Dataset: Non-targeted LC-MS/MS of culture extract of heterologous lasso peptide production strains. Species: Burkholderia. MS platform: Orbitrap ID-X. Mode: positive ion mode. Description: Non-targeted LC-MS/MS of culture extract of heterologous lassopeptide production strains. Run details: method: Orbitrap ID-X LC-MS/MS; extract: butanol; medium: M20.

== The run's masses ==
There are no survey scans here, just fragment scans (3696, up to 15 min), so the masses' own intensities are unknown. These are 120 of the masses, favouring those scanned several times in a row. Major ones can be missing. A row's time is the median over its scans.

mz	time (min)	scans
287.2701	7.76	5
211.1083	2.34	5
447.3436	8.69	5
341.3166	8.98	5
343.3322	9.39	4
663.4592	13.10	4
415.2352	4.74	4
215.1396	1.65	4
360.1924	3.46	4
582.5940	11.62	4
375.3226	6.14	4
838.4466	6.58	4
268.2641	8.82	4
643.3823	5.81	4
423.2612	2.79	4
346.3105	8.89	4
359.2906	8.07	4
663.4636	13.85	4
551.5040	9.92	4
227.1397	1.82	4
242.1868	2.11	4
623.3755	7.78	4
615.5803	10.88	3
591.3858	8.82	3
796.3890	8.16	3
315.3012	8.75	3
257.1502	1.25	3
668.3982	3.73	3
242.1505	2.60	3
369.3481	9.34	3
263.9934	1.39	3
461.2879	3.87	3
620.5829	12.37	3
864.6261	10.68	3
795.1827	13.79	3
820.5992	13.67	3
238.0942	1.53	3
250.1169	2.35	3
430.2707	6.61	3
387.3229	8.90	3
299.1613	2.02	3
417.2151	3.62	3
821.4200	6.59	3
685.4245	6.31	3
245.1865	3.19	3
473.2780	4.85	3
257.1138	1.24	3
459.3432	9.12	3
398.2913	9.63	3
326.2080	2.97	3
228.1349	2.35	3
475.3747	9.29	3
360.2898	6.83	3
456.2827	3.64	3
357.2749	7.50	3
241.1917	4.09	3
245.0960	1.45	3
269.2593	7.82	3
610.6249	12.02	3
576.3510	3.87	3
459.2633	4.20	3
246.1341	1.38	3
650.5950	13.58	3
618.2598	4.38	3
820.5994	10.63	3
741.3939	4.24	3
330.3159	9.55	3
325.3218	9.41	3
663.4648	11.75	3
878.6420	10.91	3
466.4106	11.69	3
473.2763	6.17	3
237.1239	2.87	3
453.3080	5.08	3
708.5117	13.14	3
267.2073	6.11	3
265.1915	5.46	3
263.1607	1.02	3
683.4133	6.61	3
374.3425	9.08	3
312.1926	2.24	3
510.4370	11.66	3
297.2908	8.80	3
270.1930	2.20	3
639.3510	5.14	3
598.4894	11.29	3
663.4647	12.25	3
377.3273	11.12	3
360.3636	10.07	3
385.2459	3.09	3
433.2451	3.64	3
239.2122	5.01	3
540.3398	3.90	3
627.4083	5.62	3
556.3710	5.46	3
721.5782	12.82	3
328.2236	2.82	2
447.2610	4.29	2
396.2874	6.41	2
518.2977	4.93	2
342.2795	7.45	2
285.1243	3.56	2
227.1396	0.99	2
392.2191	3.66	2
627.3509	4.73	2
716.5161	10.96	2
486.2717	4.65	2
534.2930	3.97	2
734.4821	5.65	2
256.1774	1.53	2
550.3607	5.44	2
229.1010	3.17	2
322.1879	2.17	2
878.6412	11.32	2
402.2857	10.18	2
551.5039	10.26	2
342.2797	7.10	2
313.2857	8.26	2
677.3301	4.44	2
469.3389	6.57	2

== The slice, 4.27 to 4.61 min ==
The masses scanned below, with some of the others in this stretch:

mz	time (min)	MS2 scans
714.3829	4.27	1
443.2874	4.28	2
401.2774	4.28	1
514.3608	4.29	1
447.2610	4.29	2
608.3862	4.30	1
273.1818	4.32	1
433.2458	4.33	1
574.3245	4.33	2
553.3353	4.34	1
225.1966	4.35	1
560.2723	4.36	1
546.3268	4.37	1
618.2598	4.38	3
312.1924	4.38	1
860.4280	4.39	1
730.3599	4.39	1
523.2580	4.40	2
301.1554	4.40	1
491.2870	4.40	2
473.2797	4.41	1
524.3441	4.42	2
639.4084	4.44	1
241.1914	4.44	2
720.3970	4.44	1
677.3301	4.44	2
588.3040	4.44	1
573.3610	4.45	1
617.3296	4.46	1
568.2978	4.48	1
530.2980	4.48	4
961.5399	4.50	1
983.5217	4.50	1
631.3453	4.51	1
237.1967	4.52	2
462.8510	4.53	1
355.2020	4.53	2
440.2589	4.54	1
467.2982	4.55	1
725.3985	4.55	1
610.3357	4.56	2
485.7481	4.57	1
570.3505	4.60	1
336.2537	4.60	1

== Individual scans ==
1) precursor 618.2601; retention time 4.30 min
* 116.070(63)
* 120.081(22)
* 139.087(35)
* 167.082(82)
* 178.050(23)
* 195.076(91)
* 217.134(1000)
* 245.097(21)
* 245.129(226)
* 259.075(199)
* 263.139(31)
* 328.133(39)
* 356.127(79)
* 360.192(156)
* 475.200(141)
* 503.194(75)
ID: Ion C29H40N5O8S+, likely [M+H]+ of C29H39N5O8S; structure open. Class: Polypeptides.
Structure candidates for C29H39N5O8S [M+H]+, most likely first:
CS(=O)CCC(NC(=O)C1CCC(=O)N1)C(=O)N1CCCC1C(=O)NC(Cc1ccccc1)C(=O)N1CCCC1C(=O)O (in silico), p=0.12
other, p=0.88

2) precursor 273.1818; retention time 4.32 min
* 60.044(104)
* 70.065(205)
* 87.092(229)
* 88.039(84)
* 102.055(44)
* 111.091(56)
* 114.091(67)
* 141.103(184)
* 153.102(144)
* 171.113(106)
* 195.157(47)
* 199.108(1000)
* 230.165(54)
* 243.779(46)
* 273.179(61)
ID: Ion C13H25N2O4+, likely [M+H]+ of C13H24N2O4; structure open.

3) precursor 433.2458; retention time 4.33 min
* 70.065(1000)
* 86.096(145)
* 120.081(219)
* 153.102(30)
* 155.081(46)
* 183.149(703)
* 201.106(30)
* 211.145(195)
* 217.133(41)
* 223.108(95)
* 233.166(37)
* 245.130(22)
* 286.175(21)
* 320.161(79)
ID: Ion C22H33N4O5+, likely [M+H]+ of C22H32N4O5; structure open.
Structure candidates for C22H32N4O5 [M+H]+, most likely first:
CCC(C)C(N)C(=O)N1CCCC1C(=O)NC(Cc1ccccc1)C(=O)NCC(=O)O (in silico), p=0.13
CC(C)CC(N)C(=O)N1CCCC1C(=O)NC(Cc1ccccc1)C(=O)NCC(=O)O (in silico), p=0.07
other, p=0.80

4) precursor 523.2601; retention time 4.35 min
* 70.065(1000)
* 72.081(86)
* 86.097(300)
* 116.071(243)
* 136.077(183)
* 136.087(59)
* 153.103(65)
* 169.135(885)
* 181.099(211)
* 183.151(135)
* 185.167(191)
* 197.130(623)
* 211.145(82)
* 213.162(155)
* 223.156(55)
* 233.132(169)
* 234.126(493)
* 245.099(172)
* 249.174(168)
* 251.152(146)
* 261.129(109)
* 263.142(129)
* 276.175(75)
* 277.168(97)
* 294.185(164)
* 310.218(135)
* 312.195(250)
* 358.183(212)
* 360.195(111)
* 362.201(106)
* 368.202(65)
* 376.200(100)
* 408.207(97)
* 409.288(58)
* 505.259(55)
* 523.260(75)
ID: Fragments with one fitting formula: 116.071 C5H10NO2+, 86.097 C5H12N+, 72.081 C4H10N+, 70.065 C4H8N+. Commonly read as 86.097 (leucine or isoleucine immonium), 70.065 (proline immonium), though other structures fit. Formula: undetermined. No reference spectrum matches.

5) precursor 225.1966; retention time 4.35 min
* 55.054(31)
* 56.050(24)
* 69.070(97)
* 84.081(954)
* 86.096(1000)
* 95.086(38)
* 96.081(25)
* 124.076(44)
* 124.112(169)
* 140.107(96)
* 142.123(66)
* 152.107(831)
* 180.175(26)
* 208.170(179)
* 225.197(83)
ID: Ion C13H25N2O+, likely [M+H]+ of C13H24N2O; structure open.

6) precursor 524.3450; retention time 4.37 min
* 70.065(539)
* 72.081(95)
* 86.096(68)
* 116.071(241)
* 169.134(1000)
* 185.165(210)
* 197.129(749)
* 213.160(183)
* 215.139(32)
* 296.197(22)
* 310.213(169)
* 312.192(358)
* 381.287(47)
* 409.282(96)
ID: Ion C26H46N5O6+, likely [M+H]+ of C26H45N5O6; structure open. Class: Polypeptides.
Structure candidates for C26H45N5O6 [M+H]+, most likely first:
CC(C)CC(NC(=O)C(N)C(C)C)C(=O)N1CCCC1C(=O)NC(C(=O)N1CCCC1C(=O)O)C(C)C, p=0.57
CCC(C)C(NC(=O)C(N)C(C)C)C(=O)N1CCCC1C(=O)NC(C(=O)N1CCCC1C(=O)O)C(C)C (in silico), p=0.03
other, p=0.40

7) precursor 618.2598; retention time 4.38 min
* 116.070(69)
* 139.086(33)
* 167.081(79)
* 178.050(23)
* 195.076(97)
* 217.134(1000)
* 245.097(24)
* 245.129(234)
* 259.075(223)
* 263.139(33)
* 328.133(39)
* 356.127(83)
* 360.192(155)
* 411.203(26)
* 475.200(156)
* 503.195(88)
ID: Ion C29H40N5O8S+, likely [M+H]+ of C29H39N5O8S; structure open. Class: Polypeptides.
Structure candidates for C29H39N5O8S [M+H]+, most likely first:
CS(=O)CCC(NC(=O)C1CCC(=O)N1)C(=O)N1CCCC1C(=O)NC(Cc1ccccc1)C(=O)N1CCCC1C(=O)O (in silico), p=0.12
other, p=0.88

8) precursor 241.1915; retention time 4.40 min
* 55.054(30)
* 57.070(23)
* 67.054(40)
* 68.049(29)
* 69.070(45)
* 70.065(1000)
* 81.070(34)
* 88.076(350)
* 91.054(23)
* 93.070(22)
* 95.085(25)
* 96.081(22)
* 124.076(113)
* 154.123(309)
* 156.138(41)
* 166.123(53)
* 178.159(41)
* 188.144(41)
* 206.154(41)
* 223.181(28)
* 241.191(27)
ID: Composition C13H25N2O2+; not identified further.

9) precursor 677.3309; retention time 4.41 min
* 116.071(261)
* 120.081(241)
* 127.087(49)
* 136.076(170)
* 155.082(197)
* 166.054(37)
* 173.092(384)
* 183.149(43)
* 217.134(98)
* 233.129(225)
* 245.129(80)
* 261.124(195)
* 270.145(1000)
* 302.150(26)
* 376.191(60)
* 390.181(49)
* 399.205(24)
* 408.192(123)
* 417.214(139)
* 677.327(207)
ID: [M+H]+ of C35H44N6O8; probably NC(Cc1ccc(O)cc1)C(=O)N1CCCC1C(=O)NC(Cc1ccccc1)C(=O)N1CCCC1C(=O)NCC(=O)N1CCCC1C(=O)O or a near isomer. Class: Carboxylic acids and derivatives.

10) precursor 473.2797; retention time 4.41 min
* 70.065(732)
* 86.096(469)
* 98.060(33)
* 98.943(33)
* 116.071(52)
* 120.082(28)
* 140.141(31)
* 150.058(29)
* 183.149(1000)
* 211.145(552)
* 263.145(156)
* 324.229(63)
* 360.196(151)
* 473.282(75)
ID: Ion C25H37N4O5+, likely [M+H]+ of C25H36N4O5; structure open.
Structure candidates for C25H36N4O5 [M+H]+, most likely first:
CCC(C)C(N)C(=O)N1CCCC1C(=O)N1CCCC1C(=O)NC(Cc1ccccc1)C(=O)O (in silico), p=0.12
CC(C)CC(N)C(=O)N1CCCC1C(=O)N1CCCC1C(=O)NC(Cc1ccccc1)C(=O)O (in silico), p=0.06
other, p=0.82

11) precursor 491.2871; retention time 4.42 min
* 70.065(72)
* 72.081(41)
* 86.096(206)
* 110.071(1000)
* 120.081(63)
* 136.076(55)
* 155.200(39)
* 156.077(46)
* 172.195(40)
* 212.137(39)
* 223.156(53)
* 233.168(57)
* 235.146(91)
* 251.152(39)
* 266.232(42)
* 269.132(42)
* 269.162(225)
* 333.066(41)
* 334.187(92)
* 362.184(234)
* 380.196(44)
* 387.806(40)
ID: Ion C25H39N4O6+, likely [M+H]+ of C25H38N4O6; structure open. A better scan would help confirm this.

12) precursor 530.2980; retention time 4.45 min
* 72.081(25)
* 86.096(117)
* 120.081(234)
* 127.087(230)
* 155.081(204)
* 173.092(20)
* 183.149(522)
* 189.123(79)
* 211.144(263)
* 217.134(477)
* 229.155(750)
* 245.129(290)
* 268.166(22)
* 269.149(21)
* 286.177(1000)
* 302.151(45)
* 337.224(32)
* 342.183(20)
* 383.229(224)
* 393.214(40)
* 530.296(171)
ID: Ion C27H40N5O6+, likely [M+H]+ of C27H39N5O6; structure open. Class: Polypeptides.

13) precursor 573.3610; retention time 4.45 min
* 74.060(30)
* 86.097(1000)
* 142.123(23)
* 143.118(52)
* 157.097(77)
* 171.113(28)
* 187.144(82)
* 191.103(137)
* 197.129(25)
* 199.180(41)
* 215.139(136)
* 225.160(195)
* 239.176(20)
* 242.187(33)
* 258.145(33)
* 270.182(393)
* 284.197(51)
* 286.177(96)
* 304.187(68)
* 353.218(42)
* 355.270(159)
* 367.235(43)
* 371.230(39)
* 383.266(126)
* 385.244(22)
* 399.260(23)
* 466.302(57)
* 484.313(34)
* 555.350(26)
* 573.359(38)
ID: Ion C26H49N6O8+, likely [M+H]+ of C26H48N6O8; structure open.

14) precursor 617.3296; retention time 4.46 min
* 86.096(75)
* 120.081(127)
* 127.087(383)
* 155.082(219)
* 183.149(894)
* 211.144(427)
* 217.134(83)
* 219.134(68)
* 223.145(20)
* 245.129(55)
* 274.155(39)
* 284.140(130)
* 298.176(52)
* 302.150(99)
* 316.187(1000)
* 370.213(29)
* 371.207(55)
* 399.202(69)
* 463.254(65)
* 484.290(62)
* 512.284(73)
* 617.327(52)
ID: Ion C30H45N6O8+, likely [M+H]+ of C30H44N6O8; structure open.
Structure candidates for C30H44N6O8 [M+H]+, most likely first:
CC(C)CC(NC(=O)C1CCCN1C(=O)C(Cc1ccccc1)NC(=O)C1CCCN1C(=O)CN)C(=O)NC(CO)C(=O)O (in silico), p=0.08
CCC(C)C(NC(=O)C1CCCN1C(=O)C(Cc1ccccc1)NC(=O)C1CCCN1C(=O)CN)C(=O)NC(CO)C(=O)O (in silico), p=0.08
other, p=0.84

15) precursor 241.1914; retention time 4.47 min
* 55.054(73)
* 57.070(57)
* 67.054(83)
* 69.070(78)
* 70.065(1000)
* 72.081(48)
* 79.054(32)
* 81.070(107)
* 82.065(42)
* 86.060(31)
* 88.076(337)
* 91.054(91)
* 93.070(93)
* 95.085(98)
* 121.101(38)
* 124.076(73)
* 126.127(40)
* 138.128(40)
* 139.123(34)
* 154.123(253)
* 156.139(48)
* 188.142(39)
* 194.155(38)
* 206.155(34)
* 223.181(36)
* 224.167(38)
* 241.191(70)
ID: Ion C13H25N2O2+, likely [M+H]+ of C13H24N2O2; structure open.

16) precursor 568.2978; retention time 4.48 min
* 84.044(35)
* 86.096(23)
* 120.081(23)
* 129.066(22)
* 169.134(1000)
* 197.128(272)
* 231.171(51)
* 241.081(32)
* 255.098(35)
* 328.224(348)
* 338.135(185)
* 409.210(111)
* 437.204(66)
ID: Ion C26H42N5O9+, likely [M+H]+ of C26H41N5O9; structure open. Class: Polypeptides.
Structure candidates for C26H41N5O9 [M+H]+, most likely first:
CC(C)CC(NC(=O)C(NC(=O)C1CCCN1C(=O)C(CCC(=O)O)NC(=O)C1CCC(=O)N1)C(C)C)C(=O)O (in silico), p=0.08
CCC(C)C(NC(=O)C(NC(=O)C1CCCN1C(=O)C(CCC(=O)O)NC(=O)C1CCC(=O)N1)C(C)C)C(=O)O (in silico), p=0.03
other, p=0.89

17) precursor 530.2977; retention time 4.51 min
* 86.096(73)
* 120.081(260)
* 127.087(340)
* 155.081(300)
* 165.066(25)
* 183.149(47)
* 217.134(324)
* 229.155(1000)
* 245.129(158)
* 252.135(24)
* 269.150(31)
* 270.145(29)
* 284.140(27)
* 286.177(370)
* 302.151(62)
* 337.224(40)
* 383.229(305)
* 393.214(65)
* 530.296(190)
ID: Ion C27H40N5O6+, likely [M+H]+ of C27H39N5O6; structure open. Class: Polypeptides.

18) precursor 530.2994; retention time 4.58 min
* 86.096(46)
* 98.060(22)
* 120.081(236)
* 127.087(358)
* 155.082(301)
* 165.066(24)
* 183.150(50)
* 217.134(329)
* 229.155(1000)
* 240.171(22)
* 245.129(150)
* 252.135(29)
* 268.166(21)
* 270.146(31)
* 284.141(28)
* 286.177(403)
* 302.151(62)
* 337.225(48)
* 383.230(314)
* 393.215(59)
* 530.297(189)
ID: Ion C27H40N5O6+, likely [M+H]+ of C27H39N5O6; structure open. Class: Polypeptides.

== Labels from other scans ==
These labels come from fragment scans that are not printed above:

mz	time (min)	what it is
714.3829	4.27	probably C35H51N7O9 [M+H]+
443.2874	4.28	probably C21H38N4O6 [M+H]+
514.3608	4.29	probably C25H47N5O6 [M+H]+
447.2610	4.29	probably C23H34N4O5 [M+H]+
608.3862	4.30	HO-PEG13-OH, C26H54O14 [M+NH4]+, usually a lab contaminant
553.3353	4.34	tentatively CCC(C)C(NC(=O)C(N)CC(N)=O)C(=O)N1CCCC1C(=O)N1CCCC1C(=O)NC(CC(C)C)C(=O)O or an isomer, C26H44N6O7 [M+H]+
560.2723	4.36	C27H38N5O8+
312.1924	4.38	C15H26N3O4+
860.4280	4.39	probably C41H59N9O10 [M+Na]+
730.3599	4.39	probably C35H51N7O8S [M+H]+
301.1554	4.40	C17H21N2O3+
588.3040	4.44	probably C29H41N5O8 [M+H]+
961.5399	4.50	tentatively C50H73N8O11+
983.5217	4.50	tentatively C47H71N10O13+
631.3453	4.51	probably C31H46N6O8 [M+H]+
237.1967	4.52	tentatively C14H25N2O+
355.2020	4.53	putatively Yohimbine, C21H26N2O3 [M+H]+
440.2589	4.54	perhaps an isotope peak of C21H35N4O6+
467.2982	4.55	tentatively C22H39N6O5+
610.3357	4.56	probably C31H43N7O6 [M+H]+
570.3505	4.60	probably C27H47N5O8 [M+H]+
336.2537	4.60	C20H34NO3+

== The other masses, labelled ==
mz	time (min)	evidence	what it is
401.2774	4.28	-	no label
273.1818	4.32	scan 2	probably C13H24N2O4 [M+H]+
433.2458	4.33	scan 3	probably C22H32N4O5 [M+H]+
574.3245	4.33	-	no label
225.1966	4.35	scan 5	probably C13H24N2O [M+H]+
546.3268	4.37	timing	probably [M+Na]+ of the molecule that gives 524.3441 (C26H45N5O6)
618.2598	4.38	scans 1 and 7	probably C29H39N5O8S [M+H]+
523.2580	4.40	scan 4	no label
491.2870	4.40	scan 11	probably C25H38N4O6 [M+H]+
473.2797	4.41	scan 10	probably C25H36N4O5 [M+H]+
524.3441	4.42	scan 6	probably C26H45N5O6 [M+H]+
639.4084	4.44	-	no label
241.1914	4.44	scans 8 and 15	probably C13H24N2O2 [M+H]+
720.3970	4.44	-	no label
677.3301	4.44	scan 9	likely NC(Cc1ccc(O)cc1)C(=O)N1CCCC1C(=O)NC(Cc1ccccc1)C(=O)N1CCCC1C(=O)NCC(=O)N1CCCC1C(=O)O or an isomer, C35H44N6O8 [M+H]+
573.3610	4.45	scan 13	probably C26H48N6O8 [M+H]+
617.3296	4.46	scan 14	probably C30H44N6O8 [M+H]+
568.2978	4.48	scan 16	probably C26H41N5O9 [M+H]+
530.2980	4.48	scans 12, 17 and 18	probably C27H39N5O6 [M+H]+
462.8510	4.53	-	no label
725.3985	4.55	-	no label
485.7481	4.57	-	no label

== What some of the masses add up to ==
- At 4.42 min, 2 masses probably come from one molecule, C26H45N5O6: 524.3441 [M+H]+ and 546.3268 [M+Na]+.